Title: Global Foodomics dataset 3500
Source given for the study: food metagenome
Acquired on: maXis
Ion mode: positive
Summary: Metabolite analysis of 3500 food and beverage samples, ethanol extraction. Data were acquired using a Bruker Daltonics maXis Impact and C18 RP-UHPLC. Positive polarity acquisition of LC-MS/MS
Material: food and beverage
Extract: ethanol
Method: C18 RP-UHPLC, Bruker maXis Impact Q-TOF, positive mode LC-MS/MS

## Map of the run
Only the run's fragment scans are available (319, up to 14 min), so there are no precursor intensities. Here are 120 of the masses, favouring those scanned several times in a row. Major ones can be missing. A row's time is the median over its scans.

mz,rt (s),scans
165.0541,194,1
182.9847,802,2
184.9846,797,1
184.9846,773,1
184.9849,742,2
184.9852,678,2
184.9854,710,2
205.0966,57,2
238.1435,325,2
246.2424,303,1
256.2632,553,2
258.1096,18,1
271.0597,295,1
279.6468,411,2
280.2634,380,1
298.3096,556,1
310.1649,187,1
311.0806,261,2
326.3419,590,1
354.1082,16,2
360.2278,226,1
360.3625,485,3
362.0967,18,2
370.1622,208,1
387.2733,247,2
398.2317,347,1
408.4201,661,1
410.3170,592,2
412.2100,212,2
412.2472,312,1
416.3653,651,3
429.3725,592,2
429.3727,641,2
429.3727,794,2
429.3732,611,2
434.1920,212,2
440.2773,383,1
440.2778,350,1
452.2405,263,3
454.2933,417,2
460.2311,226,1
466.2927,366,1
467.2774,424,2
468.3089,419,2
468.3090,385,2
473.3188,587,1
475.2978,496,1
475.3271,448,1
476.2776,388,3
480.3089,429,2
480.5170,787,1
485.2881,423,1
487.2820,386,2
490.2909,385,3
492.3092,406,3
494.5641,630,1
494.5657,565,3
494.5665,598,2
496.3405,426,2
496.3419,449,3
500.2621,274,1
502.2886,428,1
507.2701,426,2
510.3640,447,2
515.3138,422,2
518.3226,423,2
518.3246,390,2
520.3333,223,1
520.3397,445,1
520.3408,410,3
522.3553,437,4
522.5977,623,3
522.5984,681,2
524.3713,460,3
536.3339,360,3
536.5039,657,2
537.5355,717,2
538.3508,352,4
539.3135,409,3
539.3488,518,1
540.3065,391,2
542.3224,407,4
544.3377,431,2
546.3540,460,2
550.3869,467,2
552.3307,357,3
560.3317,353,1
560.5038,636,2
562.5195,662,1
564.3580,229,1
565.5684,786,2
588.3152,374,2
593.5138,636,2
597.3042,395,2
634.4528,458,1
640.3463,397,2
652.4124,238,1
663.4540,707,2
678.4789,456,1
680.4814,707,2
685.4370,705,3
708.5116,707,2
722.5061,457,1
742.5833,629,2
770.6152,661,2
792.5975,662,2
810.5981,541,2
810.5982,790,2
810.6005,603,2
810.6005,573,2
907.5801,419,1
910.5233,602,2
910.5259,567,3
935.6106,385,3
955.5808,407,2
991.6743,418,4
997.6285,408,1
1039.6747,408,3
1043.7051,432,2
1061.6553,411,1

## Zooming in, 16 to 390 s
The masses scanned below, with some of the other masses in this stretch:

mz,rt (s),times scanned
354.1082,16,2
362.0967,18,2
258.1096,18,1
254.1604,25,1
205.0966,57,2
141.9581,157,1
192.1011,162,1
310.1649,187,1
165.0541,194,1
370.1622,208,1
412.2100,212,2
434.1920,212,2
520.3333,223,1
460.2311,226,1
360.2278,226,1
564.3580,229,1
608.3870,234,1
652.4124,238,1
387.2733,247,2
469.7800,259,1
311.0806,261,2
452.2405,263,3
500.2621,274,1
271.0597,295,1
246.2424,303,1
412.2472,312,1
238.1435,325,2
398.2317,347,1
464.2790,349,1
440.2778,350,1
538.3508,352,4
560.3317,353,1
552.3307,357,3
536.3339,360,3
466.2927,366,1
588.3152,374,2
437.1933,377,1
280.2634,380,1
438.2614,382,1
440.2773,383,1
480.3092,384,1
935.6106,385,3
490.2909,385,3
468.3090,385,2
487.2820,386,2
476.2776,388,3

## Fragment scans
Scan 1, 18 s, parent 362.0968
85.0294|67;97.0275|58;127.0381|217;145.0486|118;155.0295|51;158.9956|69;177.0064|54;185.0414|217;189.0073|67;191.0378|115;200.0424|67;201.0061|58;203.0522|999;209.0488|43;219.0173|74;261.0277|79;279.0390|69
Best ion formula, uncertain: C14H17N3NaO7+. This ion alone may not settle the call. Confidence 0.58.
Fragment ions: 203.0522: C6H12NaO6+ (loss of C8H5N3O); 200.0424: C8H7N3NaO2+ (loss of C6H10O5); 185.0414: C6H10NaO5+ (loss of C8H7N3O2); 155.0295: C2H7N2O6+; 145.0486: C6H9O4+; 127.0381: C6H7O3+; 97.0275: C5H5O2+

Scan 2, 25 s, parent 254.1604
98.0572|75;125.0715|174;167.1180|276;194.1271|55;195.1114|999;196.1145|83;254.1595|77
[M+H]+ of C11H19N5O2; a weak lead is Verpacamide A, NC(N)=NCCCC1NC(=O)C2CCCN2C1=O or something close to it. Confidence 0.59. Likely class: Carboxylic acids and derivatives.
Fragment ions: 254.1595: precursor; 167.1180: C9H15N2O+ (loss of C2H5N3O); 125.0715: C6H9N2O+ (loss of C5H11N3O)

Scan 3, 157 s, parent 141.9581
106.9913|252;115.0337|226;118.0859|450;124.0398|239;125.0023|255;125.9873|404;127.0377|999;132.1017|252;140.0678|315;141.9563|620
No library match. Formula: undetermined.

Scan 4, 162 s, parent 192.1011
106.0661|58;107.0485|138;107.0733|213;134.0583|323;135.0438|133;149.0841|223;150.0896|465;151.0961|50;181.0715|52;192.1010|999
Best ion formula, uncertain: C11H14NO2+. This scan alone may not settle the call.

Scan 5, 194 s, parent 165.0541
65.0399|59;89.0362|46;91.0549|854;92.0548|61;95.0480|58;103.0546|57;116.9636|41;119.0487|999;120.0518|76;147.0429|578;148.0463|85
Best ion formula, uncertain: C9H9O3+. This scan alone may not settle the call. Confidence 0.88.
Fragment ions: 147.0429: C9H7O2+ (loss of H2O); 119.0487: C8H7O+ (loss of CH2O2); 103.0546: C8H7+ (loss of CH2O3); 95.0480: C6H7O+ (loss of C3H2O2); 91.0549: C7H7+ (loss of C2H2O3)

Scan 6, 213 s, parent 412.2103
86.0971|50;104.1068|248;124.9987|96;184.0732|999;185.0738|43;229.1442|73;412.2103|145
Tentatively the lipid LPC 9:1;O (C17H34NO8P, [M+H]+). Confidence 0.51.
Fragment ions: 412.2103: precursor; 184.0732: C5H15NO4P+; 124.9987: C2H6O4P+; 104.1068: C5H14NO+; 86.0971: C5H12N+

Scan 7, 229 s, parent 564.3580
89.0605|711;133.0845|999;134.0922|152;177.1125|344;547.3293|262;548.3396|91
Best ion formula, uncertain: C24H54NO13+. Confidence 0.86. Likely class: Organooxygen compounds. This scan alone may not settle the call.
Fragment ions: 547.3293: C24H51O13+ (loss of NH3); 177.1125: C8H17O4+; 89.0605: C4H9O2+

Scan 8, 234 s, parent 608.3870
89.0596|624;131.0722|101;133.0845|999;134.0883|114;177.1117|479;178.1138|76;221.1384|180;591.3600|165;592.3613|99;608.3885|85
Composition C26H58NO14+; not identified further. Confidence 1.00. Likely class: Organooxygen compounds.
Fragment ions: 608.3885: precursor; 591.3600: C26H55O14+ (loss of NH3); 221.1384: C10H21O5+; 177.1117: C8H17O4+; 89.0596: C4H9O2+

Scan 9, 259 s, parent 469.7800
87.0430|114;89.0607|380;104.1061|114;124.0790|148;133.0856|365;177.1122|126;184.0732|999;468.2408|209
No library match. Formula: undetermined. Low-mass fragments fit 133.0856 C6H13O3+, 104.1061 C5H14NO+. Possible markers: 133.0856 (polyethylene glycol unit).

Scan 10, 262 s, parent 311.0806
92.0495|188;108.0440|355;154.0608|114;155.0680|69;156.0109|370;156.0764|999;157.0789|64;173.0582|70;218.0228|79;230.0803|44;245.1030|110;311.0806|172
[M+H]+ of C12H14N4O4S, probably Sulfadimethoxine, COc1cc(NS(=O)(=O)c2ccc(N)cc2)nc(OC)n1. Confidence 0.79. Likely class: Benzene and substituted derivatives.
Fragment ions: 311.0806: precursor; 245.1030: C12H13N4O2+ (loss of H2O2S); 218.0228: C6H8N3O4S+ (piece *S(=O)(=O)Nc1cc(OC)nc(OC)n1); 156.0764: C6H10N3O2+ (piece *Nc1cc(OC)nc(OC)n1); 156.0109: C6H6NO2S+ (piece *S(=O)(=O)c1ccc(N)cc1); 154.0608: C6H8N3O2+ (piece *Nc1cc(OC)nc(OC)n1); 108.0440: C6H6NO+; 92.0495: C6H6N+ (piece *c1ccc(N)cc1)
Candidates for C12H14N4O4S [M+H]+, with the chance of each: Sulfadimethoxine, COc1cc(NS(=O)(=O)c2ccc(N)cc2)nc(OC)n1 (0.79); sulphamoprine, COc1cc(OC)nc(NS(=O)(=O)c2ccc(N)cc2)n1 (0.09); Sulfadoxine, COc1ncnc(NS(=O)(=O)c2ccc(N)cc2)c1OC (0.05); other (0.07)

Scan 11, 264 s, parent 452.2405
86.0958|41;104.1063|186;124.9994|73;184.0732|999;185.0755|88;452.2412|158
Tentatively the lipid LPC 12:2;O (C20H38NO8P, [M+H]+). Confidence 0.80.
Fragment ions: 452.2412: precursor; 184.0732: C5H15NO4P+; 124.9994: C2H6O4P+; 104.1063: C5H14NO+; 86.0958: C5H12N+

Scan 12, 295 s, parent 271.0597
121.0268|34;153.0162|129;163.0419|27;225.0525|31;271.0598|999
Composition C15H11O5+; not identified further.

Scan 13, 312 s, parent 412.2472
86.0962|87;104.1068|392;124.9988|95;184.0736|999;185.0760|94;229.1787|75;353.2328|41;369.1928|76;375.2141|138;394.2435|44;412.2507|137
Level 3: LPC 10:0 | C18H38NO7P | [M+H]+.
Fragment ions: 229.1787: C13H25O3+ (loss of C5H14NO4P); 184.0736: C5H15NO4P+; 124.9988: C2H6O4P+; 104.1068: C5H14NO+; 86.0962: C5H12N+

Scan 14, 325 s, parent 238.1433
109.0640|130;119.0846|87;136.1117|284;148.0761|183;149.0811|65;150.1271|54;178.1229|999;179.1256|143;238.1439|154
Ion C13H20NO3+, likely [M+H]+ of C13H19NO3; structure open. Confidence 0.86.
Fragment ions: 238.1439: precursor; 178.1229: C11H16NO+ (loss of C2H4O2); 150.1271: C10H16N+ (loss of C3H4O3); 148.0761: C9H10NO+ (loss of C4H10O2); 136.1117: C9H14N+ (loss of C4H6O3); 119.0846: C9H11+ (loss of C4H9NO3); 109.0640: C7H9O+ (loss of C6H11NO2)

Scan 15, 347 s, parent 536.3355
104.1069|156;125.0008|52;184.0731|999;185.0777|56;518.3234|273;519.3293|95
Ion C26H51NO8P+, likely [M+H]+ of C26H50NO8P; structure open. Confidence 0.81. Likely class: Glycerophospholipids.
Fragment ions: 518.3234: C26H49NO7P+ (loss of H2O); 184.0731: C5H15NO4P+; 104.1069: C5H14NO+

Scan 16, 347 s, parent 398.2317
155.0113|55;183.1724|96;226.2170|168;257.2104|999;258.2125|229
Fragments are those of a lysophosphatidylethanolamine. Mass fits LPE 12:0, C17H36NO7P, as [M+H]+.
Fragment ions: 257.2104: C15H29O3+ (loss of C2H8NO4P); 226.2170: C14H28NO+ (loss of C3H9O6P)

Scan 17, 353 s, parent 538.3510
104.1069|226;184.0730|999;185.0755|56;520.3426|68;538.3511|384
Probably LPC 18:1;O, C26H52NO8P, as [M+H]+. Confidence 0.90.
Fragment ions: 538.3511: precursor; 184.0730: C5H15NO4P+; 104.1069: C5H14NO+

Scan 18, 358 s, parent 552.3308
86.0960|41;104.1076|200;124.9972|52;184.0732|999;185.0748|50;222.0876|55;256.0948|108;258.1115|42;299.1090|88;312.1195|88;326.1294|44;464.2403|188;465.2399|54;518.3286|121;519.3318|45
Ion C26H51NO9P+, likely [M+H]+ of C26H50NO9P; structure open. Confidence 0.96. Likely class: Glycerophospholipids.
Fragment ions: 464.2403: C21H39NO8P+ (loss of C5H12O); 312.1195: C11H23NO7P+; 258.1115: C15H16NO3+; 256.0948: C8H19NO6P+; 222.0876: C8H17NO4P+; 184.0732: C5H15NO4P+; 104.1076: C5H14NO+; 86.0960: C5H12N+

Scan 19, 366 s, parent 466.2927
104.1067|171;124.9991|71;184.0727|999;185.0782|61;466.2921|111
Lipid: LPC 14:1 (C22H44NO7P, [M+H]+).
Fragment ions: 466.2921: precursor; 184.0727: C5H15NO4P+; 124.9991: C2H6O4P+; 104.1067: C5H14NO+

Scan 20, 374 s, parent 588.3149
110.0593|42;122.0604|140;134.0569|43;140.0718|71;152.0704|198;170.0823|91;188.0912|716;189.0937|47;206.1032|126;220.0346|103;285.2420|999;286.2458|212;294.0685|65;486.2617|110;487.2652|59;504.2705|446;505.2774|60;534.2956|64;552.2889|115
Best ion formula, uncertain: C25H51NO12P+. Confidence 0.70. Likely class: Glycerophospholipids.
Fragment ions: 505.2774: C21H46O11P+ (loss of C4H5NO); 504.2705: C24H43NO8P+; 487.2652: C21H44O10P+ (loss of C4H7NO2); 486.2617: C24H41NO7P+; 285.2420: C17H33O3+; 188.0912: C8H14NO4+; 152.0704: C8H10NO2+; 122.0604: C7H8NO+; 110.0593: C6H8NO+

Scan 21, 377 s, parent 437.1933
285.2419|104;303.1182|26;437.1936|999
Best ion formula, uncertain: C24H30NaO6+. This scan alone may not settle the call.

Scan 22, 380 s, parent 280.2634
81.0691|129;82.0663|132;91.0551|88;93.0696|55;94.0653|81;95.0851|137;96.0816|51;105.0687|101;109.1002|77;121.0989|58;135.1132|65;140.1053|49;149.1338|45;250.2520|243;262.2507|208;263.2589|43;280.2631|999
Best ion formula, uncertain: C18H34NO+. This scan alone may not settle the call. Confidence 0.74.
Fragment ions: 280.2631: precursor; 250.2520: C17H32N+ (loss of CH2O); 109.1002: C8H13+ (loss of C10H21NO); 105.0687: C8H9+; 95.0851: C7H11+ (loss of C11H23NO); 94.0653: C6H8N+ (loss of C12H26O); 93.0696: C7H9+ (loss of C11H25NO); 81.0691: C6H9+ (loss of C12H25NO)

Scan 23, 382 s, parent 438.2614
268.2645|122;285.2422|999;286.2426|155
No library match. Formula candidates: C20H41NO7P+ 0.36.

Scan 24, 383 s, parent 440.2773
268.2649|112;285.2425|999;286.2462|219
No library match. Formula candidates: C20H43NO7P+ 0.32.

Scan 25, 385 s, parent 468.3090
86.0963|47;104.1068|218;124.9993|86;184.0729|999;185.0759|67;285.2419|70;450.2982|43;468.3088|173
LPC 14:0, C22H46NO7P, [M+H]+; lysophosphatidylcholine by its class-specific fragments.
Fragment ions: 468.3088: precursor; 450.2982: C22H45NO6P+ (loss of H2O); 285.2419: C17H33O3+ (loss of C5H14NO4P); 184.0729: C5H15NO4P+; 124.9993: C2H6O4P+; 104.1068: C5H14NO+; 86.0963: C5H12N+

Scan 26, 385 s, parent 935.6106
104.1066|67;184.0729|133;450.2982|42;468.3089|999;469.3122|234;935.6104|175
Appears at about the same time as scan 25, and together they fit one molecule, C22H46NO7P, as [M+H]+ there and [2M+H]+ here. That would make the ion C44H93N2O14P2+.
Fragment ions: 935.6104: precursor; 184.0729: C5H15NO4P+; 104.1066: C5H14NO+

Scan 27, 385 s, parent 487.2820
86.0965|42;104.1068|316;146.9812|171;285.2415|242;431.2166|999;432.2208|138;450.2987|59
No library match. Formula: undetermined. Losses from the precursor: C4H8 to 431.2166. Low-mass fragments fit 104.1068 C5H14NO+. Possible markers: 104.1068 (choline).

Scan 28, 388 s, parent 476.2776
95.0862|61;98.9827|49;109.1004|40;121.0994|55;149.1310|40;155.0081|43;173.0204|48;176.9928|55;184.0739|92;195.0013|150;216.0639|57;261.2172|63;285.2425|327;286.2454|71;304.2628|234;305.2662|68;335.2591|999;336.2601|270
Composition C23H43NO7P+; not identified further. This scan alone may not settle the call. Confidence 0.94.
Fragment ions: 304.2628: C20H34NO+ (loss of C3H9O6P); 285.2425: C17H33O3+ (loss of C6H10NO4P); 173.0204: C3H10O6P+; 109.1004: C8H13+; 95.0862: C7H11+

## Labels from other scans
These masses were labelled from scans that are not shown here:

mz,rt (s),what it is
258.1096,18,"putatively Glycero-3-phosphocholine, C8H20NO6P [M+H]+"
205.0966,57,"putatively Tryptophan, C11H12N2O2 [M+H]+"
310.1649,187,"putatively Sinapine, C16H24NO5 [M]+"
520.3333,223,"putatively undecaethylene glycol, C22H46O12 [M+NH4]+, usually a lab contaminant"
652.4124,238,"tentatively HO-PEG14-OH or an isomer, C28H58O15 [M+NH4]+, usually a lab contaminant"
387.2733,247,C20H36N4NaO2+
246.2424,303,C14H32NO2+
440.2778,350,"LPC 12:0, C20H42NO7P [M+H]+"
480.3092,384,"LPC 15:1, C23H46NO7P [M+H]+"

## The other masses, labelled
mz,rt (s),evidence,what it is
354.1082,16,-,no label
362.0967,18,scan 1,tentatively C14H17N3NaO7+
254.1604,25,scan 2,"tentatively Verpacamide A or an isomer, C11H19N5O2 [M+H]+"
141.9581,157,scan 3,no label
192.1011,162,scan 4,tentatively C11H14NO2+
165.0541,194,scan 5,tentatively C9H9O3+
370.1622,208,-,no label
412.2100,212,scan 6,"tentatively LPC 9:1;O, C17H34NO8P [M+H]+"
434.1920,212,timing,probably [M+Na]+ of the molecule that gives 412.2100 (tentatively LPC 9:1;O)
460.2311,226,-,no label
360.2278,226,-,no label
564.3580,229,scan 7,tentatively C24H54NO13+
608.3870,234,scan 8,C26H58NO14+
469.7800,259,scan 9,no label
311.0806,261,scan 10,"likely Sulfadimethoxine, C12H14N4O4S [M+H]+, often an added standard"
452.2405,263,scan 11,"tentatively LPC 12:2;O, C20H38NO8P [M+H]+"
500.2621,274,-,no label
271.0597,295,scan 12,probably C15H11O5+
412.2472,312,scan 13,"LPC 10:0, C18H38NO7P [M+H]+"
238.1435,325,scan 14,probably C13H19NO3 [M+H]+
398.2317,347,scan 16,"LPE 12:0, C17H36NO7P [M+H]+"
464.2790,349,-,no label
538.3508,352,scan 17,"likely LPC 18:1;O, C26H52NO8P [M+H]+"
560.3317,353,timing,probably [M+Na]+ of the molecule that gives 538.3508 (likely LPC 18:1;O)
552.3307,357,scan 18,probably C26H50NO9P [M+H]+
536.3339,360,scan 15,probably C26H50NO8P [M+H]+
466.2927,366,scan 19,"LPC 14:1, C22H44NO7P [M+H]+"
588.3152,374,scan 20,tentatively C25H51NO12P+
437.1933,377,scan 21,tentatively C24H30NaO6+
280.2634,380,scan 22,tentatively C18H34NO+
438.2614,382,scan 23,no label
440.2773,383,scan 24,no label
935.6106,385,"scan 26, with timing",probably [2M+H]+ of the molecule that gives 468.3090 (LPC 14:0)
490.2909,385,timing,probably [M+Na]+ of the molecule that gives 468.3090 (LPC 14:0)
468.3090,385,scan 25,"LPC 14:0, C22H46NO7P [M+H]+"
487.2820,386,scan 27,no label
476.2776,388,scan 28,probably C23H43NO7P+

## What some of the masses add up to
- At 212 s, 2 masses probably come from one molecule, tentatively LPC 9:1;O (C17H34NO8P): 412.2100 [M+H]+ and 434.1920 [M+Na]+.
- At 352 s, 2 masses probably come from one molecule, likely LPC 18:1;O (C26H52NO8P): 538.3508 [M+H]+ and 560.3317 [M+Na]+.
- At 385 s, 3 masses probably come from one molecule, LPC 14:0 (C22H46NO7P): 468.3090 [M+H]+, 490.2909 [M+Na]+ and 935.6106 [2M+H]+.